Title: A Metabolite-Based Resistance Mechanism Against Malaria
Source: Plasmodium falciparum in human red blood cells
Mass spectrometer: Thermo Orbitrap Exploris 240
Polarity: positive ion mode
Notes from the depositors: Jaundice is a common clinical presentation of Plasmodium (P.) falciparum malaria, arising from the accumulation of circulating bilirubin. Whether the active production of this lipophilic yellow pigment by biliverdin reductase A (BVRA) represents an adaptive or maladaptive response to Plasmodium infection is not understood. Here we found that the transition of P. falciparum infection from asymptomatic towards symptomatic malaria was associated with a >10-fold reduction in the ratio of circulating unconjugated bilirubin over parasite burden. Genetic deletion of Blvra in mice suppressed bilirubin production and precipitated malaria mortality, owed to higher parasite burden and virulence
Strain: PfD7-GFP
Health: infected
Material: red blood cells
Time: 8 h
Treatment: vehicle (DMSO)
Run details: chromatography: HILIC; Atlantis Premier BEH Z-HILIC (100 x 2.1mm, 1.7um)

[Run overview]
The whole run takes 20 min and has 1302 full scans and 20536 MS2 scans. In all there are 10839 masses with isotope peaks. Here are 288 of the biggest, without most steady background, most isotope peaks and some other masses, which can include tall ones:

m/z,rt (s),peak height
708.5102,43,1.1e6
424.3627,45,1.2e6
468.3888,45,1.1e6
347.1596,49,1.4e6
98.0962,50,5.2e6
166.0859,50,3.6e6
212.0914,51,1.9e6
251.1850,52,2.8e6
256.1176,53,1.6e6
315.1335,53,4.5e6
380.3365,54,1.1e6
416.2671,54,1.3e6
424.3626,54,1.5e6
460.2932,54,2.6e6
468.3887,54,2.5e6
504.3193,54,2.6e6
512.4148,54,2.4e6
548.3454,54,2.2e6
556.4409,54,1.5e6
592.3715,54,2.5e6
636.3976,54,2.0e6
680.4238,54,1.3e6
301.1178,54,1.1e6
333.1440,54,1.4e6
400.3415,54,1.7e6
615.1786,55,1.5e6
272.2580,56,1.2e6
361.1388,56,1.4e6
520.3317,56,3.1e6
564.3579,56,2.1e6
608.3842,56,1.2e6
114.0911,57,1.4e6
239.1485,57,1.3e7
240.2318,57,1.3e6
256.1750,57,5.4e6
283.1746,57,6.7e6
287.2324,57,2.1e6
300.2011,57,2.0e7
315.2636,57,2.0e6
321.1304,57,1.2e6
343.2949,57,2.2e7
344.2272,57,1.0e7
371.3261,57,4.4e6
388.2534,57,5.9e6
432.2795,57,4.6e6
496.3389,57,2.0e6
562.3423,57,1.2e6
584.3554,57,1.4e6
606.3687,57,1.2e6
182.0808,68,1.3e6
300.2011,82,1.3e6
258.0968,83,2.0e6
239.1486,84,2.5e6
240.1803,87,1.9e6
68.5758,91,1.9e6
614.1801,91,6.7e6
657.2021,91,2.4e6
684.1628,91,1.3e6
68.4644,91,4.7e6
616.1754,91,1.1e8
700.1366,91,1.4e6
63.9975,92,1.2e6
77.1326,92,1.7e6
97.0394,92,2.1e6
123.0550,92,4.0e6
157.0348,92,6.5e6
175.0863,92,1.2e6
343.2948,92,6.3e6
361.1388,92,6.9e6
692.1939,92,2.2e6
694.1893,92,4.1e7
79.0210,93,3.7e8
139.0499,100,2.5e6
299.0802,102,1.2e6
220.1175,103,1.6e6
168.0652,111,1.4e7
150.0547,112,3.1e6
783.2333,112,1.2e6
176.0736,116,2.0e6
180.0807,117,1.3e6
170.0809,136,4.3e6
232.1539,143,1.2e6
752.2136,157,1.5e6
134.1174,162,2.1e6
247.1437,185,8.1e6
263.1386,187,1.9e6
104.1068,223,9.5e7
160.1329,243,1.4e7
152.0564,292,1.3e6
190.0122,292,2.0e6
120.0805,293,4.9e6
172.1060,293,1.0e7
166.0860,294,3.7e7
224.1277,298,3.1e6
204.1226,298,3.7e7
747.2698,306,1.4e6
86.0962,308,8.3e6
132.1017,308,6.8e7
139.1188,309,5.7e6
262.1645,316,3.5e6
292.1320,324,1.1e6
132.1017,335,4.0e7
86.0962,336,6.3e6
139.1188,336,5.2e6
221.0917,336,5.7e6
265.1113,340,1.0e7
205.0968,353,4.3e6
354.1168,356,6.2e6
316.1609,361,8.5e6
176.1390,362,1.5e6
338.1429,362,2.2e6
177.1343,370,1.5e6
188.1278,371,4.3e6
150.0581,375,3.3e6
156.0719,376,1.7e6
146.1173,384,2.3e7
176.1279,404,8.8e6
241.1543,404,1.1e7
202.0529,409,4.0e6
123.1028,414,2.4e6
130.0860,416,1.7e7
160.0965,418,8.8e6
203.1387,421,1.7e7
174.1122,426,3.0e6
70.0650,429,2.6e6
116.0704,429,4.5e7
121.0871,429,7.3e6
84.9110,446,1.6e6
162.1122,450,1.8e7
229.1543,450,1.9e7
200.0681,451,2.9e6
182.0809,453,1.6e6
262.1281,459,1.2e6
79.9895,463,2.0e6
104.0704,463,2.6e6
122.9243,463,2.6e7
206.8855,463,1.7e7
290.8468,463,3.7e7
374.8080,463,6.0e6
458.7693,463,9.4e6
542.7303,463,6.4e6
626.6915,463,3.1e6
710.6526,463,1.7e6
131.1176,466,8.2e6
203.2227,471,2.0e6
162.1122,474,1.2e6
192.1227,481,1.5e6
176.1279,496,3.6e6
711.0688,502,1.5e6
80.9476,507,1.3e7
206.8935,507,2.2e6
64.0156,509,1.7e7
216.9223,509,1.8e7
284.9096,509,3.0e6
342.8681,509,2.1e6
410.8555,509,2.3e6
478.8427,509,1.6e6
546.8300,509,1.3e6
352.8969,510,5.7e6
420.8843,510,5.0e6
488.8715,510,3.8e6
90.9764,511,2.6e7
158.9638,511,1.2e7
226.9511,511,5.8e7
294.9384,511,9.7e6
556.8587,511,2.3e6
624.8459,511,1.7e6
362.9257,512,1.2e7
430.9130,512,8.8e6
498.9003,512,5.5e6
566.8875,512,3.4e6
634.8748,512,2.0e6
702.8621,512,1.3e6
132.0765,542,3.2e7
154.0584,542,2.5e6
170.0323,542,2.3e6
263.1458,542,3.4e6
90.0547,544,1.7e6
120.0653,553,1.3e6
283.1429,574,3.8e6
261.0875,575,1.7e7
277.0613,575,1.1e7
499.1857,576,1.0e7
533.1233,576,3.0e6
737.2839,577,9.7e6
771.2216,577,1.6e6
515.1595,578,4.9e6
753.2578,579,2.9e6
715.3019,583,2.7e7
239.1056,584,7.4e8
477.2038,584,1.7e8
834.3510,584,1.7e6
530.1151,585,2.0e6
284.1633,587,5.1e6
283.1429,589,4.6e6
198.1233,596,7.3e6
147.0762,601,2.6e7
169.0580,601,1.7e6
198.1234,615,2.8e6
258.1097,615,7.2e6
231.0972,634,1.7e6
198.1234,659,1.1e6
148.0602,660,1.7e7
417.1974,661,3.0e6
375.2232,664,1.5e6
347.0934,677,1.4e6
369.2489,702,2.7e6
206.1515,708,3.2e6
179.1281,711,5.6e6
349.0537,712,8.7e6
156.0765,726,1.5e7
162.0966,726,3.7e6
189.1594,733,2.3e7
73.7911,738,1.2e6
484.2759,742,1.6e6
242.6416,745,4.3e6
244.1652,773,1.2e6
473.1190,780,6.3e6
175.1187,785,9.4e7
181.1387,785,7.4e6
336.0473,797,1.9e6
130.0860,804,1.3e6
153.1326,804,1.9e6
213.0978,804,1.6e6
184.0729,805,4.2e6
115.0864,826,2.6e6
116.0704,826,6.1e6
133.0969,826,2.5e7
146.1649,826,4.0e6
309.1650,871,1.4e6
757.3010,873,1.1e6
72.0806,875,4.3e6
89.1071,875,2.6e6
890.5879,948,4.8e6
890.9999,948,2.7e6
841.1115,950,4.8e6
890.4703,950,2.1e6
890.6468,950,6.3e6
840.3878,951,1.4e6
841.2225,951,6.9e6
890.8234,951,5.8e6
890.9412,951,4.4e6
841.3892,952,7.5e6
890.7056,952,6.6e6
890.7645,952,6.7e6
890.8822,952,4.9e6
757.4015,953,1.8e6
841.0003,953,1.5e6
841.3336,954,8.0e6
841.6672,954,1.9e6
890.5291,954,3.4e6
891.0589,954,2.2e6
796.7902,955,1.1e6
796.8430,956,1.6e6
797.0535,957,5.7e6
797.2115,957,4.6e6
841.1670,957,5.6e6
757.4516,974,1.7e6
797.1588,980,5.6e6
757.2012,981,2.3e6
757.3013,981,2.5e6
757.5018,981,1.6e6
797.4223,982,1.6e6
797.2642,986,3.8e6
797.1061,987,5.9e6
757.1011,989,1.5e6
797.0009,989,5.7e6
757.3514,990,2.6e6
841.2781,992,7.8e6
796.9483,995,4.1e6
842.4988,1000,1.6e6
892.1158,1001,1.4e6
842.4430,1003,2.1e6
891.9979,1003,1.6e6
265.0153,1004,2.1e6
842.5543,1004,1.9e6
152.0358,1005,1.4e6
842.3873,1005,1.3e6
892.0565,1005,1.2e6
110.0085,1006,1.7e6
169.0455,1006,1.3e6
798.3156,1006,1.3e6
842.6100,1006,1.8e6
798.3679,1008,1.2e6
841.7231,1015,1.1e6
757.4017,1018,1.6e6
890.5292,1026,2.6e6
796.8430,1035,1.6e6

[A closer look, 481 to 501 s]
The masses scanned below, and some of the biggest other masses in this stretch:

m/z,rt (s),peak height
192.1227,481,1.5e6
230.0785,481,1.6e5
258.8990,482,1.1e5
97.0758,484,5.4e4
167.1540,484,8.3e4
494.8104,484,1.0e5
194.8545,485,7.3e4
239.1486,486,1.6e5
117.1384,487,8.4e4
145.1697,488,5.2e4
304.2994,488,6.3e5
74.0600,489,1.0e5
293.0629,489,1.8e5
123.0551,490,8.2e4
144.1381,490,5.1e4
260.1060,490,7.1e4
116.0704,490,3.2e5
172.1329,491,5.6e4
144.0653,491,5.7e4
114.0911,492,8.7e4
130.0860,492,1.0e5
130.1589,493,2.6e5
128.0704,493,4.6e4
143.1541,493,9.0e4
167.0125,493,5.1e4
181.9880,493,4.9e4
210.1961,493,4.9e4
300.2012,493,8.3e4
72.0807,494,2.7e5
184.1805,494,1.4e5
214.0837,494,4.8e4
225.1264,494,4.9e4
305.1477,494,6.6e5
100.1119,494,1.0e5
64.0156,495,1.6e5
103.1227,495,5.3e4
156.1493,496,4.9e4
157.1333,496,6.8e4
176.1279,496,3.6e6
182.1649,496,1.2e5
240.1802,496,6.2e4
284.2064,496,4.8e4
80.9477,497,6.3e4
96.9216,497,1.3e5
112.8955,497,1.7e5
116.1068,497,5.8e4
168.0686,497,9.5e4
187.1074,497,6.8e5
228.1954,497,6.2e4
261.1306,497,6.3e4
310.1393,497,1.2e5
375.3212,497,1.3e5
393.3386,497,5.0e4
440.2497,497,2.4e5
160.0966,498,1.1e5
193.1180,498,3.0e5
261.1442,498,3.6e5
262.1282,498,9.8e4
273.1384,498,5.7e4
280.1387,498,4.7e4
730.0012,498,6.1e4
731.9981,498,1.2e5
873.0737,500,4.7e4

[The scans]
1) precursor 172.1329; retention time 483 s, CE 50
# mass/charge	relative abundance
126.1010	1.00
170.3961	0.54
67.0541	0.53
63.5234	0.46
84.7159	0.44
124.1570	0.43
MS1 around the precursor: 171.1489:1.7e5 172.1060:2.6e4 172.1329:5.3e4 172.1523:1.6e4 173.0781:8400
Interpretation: Ion formula probably C9H18NO2+. Much of the strong signal is not assigned to this ion.

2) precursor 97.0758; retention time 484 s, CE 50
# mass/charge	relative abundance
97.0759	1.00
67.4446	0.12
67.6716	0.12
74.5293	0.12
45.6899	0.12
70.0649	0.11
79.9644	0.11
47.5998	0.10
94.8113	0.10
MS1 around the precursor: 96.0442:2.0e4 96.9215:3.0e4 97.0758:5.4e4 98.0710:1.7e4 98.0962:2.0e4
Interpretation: Ion formula probably C5H9N2+. A better scan would help confirm this.

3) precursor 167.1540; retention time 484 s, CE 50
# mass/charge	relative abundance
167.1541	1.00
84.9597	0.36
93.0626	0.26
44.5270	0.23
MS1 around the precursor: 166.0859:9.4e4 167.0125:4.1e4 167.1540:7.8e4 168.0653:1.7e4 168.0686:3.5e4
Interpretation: Ion formula probably C10H19N2+. This ion alone may not settle the call.

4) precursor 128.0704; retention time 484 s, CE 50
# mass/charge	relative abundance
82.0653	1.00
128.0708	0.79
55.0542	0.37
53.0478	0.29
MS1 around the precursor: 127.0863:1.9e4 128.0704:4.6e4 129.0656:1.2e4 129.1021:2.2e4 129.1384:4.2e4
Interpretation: C6H10NO2+; most likely C6H9NO2 as [M+H]+. No structure assigned.
Structure candidates for C6H9NO2 [M+H]+, most likely first:
  2,3,4,5-tetrahydropyridine-2-carboxylic acid, O=C(O)C1CCCC=N1, p=16%
  4-Methylene-proline, C=C1CNC(C(=O)O)C1, p=11%
  something else, p=73%
Assigned peaks:
  128.0708 = precursor
  82.0653 = C5H8N+
  55.0542 = C4H7+

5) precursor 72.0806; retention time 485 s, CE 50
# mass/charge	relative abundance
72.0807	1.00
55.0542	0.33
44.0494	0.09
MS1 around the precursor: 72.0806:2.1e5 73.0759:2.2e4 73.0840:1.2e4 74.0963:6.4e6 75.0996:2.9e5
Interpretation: C4H10N+; most likely C4H9N as [M+H]+. No structure assigned.
Structure candidates, most likely first:
  Pyrrolidine, C1CCNC1 as [M+H]+, p=22%
  1-aminobutan-2-ol, CCC(O)CN as [M+H-H2O]+, p=3%
  something else, p=75%
Assigned peaks:
  72.0807 = precursor
  55.0542 = C4H7+
  44.0494 = C2H6N+

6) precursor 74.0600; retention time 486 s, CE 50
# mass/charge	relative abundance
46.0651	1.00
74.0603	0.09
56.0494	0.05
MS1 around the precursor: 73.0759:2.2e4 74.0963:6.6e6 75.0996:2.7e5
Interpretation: [M+H]+ of C3H7NO; best candidate, uncertain: Dimethylformamide, CN(C)C=O. The spectrum may be mixed.
Structure candidates for C3H7NO [M+H]+, most likely first:
  Dimethylformamide, CN(C)C=O, p=53%
  N-Methylacetamide, CNC(C)=O, p=13%
  Aminoacetone, CC(=O)CN, p=4%
  Propanamide, CCC(N)=O, p=3%
  something else, p=27%
Assigned peaks:
  74.0603 = precursor
  56.0494 = C3H6N+
  46.0651 = C2H8N+

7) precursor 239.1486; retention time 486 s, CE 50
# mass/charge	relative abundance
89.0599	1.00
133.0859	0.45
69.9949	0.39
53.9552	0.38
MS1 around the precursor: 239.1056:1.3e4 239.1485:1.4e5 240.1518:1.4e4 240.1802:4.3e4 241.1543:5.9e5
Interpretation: [M+H]+ of C10H22O6; best candidate, uncertain: pentaethylene glycol, OCCOCCOCCOCCOCCO. Class: Organooxygen compounds.
Structure candidates for C10H22O6 [M+H]+, most likely first:
  pentaethylene glycol, OCCOCCOCCOCCOCCO, p=60%
  something else, p=40%
Assigned peaks:
  133.0859 = C6H13O3+
  89.0599 = C4H9O2+

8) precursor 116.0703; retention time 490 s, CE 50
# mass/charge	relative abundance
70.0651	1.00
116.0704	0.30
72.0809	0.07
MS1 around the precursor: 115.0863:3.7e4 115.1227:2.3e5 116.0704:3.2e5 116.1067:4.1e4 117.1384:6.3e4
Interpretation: Best structure, with high confidence: Proline, O=C(O)C1CCCN1 (C5H9NO2, [M+H]+). Class: Carboxylic acids and derivatives.
Structure candidates for C5H9NO2 [M+H]+, most likely first:
  Proline, O=C(O)C1CCCN1, p=96%
  something else, p=4%
Assigned peaks:
  116.0704 = precursor
  72.0809 = C4H10N+
  70.0651 = C4H8N+ pyrrolinium (proline/pyrrolidine immonium)

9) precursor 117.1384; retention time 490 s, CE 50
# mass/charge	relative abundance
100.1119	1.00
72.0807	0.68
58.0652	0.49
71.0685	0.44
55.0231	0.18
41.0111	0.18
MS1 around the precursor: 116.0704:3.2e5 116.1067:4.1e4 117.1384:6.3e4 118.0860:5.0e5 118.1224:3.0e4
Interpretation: C6H17N2+; most likely C6H16N2 as [M+H]+. No structure assigned. Class: Organonitrogen compounds.
Assigned peaks:
  100.1119 = C6H14N+
  72.0807 = C4H10N+
  58.0652 = C3H8N+

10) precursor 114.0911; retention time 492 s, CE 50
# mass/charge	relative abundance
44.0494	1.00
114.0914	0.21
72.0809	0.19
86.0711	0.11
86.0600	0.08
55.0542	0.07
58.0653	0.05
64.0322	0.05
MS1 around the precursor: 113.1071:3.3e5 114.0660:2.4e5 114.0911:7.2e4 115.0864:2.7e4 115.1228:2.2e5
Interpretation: Composition C6H12NO+; not identified further.
Assigned peaks:
  114.0914 = precursor
  86.0600 = C4H8NO+
  72.0809 = C4H10N+
  58.0653 = C3H8N+
  55.0542 = C4H7+
  44.0494 = C2H6N+

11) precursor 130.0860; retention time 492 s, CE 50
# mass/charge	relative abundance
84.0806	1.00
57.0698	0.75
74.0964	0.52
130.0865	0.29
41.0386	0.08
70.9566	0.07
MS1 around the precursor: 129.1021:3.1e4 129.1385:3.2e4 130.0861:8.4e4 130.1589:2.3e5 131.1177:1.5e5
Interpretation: C6H12NO2+; most likely C6H11NO2 as [M+H]+. No structure assigned.
Structure candidates for C6H11NO2 [M+H]+, most likely first:
  Pipecolic acid, O=C(O)C1CCCCN1, p=21%
  2-imino-4-methylpentanoic acid, CC(C)CC(=N)C(=O)O, p=3%
  something else, p=76%
Assigned peaks:
  130.0865 = precursor
  84.0806 = C5H10N+
  74.0964 = C4H12N+
  57.0698 = C4H9+
  41.0386 = C3H5+

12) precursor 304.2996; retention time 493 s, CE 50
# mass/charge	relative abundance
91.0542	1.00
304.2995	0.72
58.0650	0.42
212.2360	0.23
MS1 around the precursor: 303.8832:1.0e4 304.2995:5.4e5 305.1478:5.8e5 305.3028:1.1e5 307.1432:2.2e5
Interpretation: [M]+ of C21H38N: Benzododecinium, CCCCCCCCCCCC[N+](C)(C)Cc1ccccc1, or an isomer much like it. Class: Benzene and substituted derivatives.
Assigned peaks:
  304.2995 = precursor
  91.0542 = C7H7+
  58.0650 = C3H8N+

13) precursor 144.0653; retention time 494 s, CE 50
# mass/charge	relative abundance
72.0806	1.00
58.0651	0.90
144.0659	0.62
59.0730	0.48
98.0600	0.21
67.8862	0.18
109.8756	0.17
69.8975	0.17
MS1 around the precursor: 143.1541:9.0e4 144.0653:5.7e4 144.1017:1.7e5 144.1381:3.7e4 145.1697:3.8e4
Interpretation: Composition C6H10NO3+; not identified further.
Assigned peaks:
  144.0659 = precursor
  98.0600 = C5H8NO+
  72.0806 = C4H10N+
  58.0651 = C3H8N+

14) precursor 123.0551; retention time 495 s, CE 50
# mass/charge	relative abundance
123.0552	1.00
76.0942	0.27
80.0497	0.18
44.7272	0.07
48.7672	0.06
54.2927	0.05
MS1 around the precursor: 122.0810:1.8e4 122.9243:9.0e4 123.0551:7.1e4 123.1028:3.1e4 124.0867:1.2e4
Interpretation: Composition C6H7N2O+; not identified further. A better scan would help confirm this. The spectrum may be mixed.

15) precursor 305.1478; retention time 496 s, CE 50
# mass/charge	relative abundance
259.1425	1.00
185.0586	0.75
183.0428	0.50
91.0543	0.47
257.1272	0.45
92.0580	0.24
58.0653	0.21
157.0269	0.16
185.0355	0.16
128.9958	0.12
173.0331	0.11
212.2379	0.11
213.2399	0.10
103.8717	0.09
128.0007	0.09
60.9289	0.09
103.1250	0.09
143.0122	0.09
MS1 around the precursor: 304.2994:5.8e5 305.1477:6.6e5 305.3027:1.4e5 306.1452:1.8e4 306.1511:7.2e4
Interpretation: Mass differences fit CH2O2 to 259.1425. Small ions: 91.0543 C7H7+, 58.0653 C3H8N+. Possible markers: 91.0543 (benzyl or tropylium).

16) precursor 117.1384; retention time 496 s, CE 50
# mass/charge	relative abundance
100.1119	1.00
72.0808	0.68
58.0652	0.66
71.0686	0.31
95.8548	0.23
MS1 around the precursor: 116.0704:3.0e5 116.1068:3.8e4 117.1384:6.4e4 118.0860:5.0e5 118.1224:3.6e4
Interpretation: C6H17N2+; most likely C6H16N2 as [M+H]+. No structure assigned. Class: Organonitrogen compounds.
Assigned peaks:
  100.1119 = C6H14N+
  72.0808 = C4H10N+
  58.0652 = C3H8N+

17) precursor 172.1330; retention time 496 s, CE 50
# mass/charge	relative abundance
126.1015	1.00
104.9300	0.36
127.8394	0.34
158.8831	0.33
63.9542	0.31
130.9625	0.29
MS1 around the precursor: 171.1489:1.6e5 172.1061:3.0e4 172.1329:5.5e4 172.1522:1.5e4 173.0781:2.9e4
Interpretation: Ion formula probably C9H18NO2+. Much of the strong signal is not assigned to this ion. The spectrum may be mixed.

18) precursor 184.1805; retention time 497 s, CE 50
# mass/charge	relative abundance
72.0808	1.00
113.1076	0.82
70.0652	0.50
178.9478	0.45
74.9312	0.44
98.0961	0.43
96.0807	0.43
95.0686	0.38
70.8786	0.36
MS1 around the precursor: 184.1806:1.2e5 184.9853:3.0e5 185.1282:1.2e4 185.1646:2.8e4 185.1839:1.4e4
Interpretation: Composition C10H22N3+; not identified further.
Assigned peaks:
  113.1076 = C6H13N2+
  98.0961 = C6H12N+
  96.0807 = C6H10N+
  72.0808 = C4H10N+
  70.0652 = C4H8N+

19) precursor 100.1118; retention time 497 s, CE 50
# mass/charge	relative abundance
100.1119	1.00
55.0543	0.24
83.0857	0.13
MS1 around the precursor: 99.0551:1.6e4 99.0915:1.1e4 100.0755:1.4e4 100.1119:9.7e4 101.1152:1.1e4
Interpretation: Composition C6H14N+; not identified further.
Assigned peaks:
  100.1119 = precursor
  83.0857 = C6H11+
  55.0543 = C4H7+

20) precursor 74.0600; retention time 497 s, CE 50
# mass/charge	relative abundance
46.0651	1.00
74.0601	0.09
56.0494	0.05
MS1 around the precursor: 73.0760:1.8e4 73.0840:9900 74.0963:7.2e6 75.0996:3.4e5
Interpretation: [M+H]+ of C3H7NO; best candidate, uncertain: Dimethylformamide, CN(C)C=O. The spectrum may be mixed.
Structure candidates for C3H7NO [M+H]+, most likely first:
  Dimethylformamide, CN(C)C=O, p=53%
  N-Methylacetamide, CNC(C)=O, p=13%
  Aminoacetone, CC(=O)CN, p=4%
  Propanamide, CCC(N)=O, p=3%
  something else, p=27%
Assigned peaks:
  74.0601 = precursor
  56.0494 = C3H6N+
  46.0651 = C2H8N+

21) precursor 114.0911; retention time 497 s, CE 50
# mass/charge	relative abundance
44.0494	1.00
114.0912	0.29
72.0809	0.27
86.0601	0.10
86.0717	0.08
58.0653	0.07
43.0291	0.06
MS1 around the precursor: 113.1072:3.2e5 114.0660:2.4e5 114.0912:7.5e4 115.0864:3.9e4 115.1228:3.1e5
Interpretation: Composition C6H12NO+; not identified further.
Assigned peaks:
  114.0912 = precursor
  86.0601 = C4H8NO+
  72.0809 = C4H10N+
  58.0653 = C3H8N+
  44.0494 = C2H6N+

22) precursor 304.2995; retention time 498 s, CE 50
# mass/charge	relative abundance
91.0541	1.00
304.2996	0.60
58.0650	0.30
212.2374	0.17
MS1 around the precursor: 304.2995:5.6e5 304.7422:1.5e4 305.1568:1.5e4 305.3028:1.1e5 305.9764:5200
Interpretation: Composition C21H38N+; not identified further. Class: Benzene and substituted derivatives.
Assigned peaks:
  304.2996 = precursor
  212.2374 = C14H30N+
  91.0541 = C7H7+
  58.0650 = C3H8N+

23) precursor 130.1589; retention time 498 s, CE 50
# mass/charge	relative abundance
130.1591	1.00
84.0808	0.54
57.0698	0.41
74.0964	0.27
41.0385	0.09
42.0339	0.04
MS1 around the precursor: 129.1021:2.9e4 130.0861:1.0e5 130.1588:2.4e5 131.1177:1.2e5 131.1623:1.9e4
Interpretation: Composition C8H20N+; not identified further. Class: Organonitrogen compounds.
Assigned peaks:
  130.1591 = precursor
  74.0964 = C4H12N+
  57.0698 = C4H9+
  41.0385 = C3H5+

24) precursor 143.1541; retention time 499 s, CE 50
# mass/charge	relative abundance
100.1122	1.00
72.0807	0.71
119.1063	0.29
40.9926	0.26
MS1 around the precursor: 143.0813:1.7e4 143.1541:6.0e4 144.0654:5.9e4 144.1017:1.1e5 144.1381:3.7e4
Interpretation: Composition C8H19N2+; not identified further.
Assigned peaks:
  100.1122 = C6H14N+
  72.0807 = C4H10N+

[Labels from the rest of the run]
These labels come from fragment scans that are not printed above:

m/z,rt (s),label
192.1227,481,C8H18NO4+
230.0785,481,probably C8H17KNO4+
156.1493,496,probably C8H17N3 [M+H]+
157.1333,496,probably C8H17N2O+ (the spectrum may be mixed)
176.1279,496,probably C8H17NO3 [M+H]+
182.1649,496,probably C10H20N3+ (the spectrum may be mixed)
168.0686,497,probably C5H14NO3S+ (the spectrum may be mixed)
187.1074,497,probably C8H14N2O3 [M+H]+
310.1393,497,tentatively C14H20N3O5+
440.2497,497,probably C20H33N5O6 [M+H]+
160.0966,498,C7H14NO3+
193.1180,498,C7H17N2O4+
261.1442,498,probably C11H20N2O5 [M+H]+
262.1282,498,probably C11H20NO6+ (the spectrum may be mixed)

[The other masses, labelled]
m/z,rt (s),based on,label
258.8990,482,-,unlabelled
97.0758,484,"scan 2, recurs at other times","tentatively C5H9N2+ (perhaps background, or a peak's tail)"
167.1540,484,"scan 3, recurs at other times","tentatively C10H19N2+ (perhaps background, or a peak's tail)"
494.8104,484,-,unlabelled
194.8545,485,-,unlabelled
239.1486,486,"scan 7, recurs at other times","tentatively pentaethylene glycol, C10H22O6 [M+H]+, usually a lab contaminant (perhaps background, or a peak's tail)"
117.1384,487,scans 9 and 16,probably C6H16N2 [M+H]+
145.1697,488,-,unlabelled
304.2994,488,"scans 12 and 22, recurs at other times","Benzododecinium or an isomer, C21H38N [M]+, usually a lab contaminant (perhaps background, or a peak's tail)"
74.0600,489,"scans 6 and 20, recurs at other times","tentatively Dimethylformamide, C3H7NO [M+H]+ (the spectrum may be mixed), usually a lab contaminant (perhaps background, or a peak's tail)"
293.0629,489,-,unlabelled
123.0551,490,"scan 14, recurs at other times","probably C6H7N2O+ (the spectrum may be mixed) (perhaps background, or a peak's tail)"
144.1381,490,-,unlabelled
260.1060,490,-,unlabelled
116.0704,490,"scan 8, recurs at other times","Proline, C5H9NO2 [M+H]+ (perhaps background, or a peak's tail)"
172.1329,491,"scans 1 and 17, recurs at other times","tentatively C9H18NO2+ (the spectrum may be mixed) (perhaps background, or a peak's tail)"
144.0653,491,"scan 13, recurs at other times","C6H10NO3+ (perhaps background, or a peak's tail)"
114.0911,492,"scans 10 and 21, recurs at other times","C6H12NO+ (perhaps background, or a peak's tail)"
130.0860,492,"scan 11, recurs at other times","probably C6H11NO2 [M+H]+ (perhaps background, or a peak's tail)"
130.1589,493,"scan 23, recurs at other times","C8H20N+ (perhaps background, or a peak's tail)"
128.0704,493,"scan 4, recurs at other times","probably C6H9NO2 [M+H]+ (perhaps background, or a peak's tail)"
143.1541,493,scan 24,C8H19N2+
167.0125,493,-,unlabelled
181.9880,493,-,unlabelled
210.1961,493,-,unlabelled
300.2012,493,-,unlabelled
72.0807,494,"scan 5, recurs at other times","probably C4H9N [M+H]+ (perhaps background, or a peak's tail)"
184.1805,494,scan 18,C10H22N3+
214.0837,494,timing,probably [M+K]+ of the molecule that gives 176.1279 (C8H17NO3)
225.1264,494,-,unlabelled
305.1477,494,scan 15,unlabelled
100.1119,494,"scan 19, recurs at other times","C6H14N+ (perhaps background, or a peak's tail)"
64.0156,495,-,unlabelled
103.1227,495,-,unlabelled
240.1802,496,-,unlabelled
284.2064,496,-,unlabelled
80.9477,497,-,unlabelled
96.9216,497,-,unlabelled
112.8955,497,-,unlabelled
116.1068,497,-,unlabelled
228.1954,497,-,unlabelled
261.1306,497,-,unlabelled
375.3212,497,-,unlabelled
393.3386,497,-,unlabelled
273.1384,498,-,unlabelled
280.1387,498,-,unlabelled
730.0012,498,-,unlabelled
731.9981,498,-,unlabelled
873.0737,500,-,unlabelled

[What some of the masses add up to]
- At 496 s, 2 masses probably come from one molecule, C8H17NO3: 176.1279 [M+H]+ and 214.0837 [M+K]+.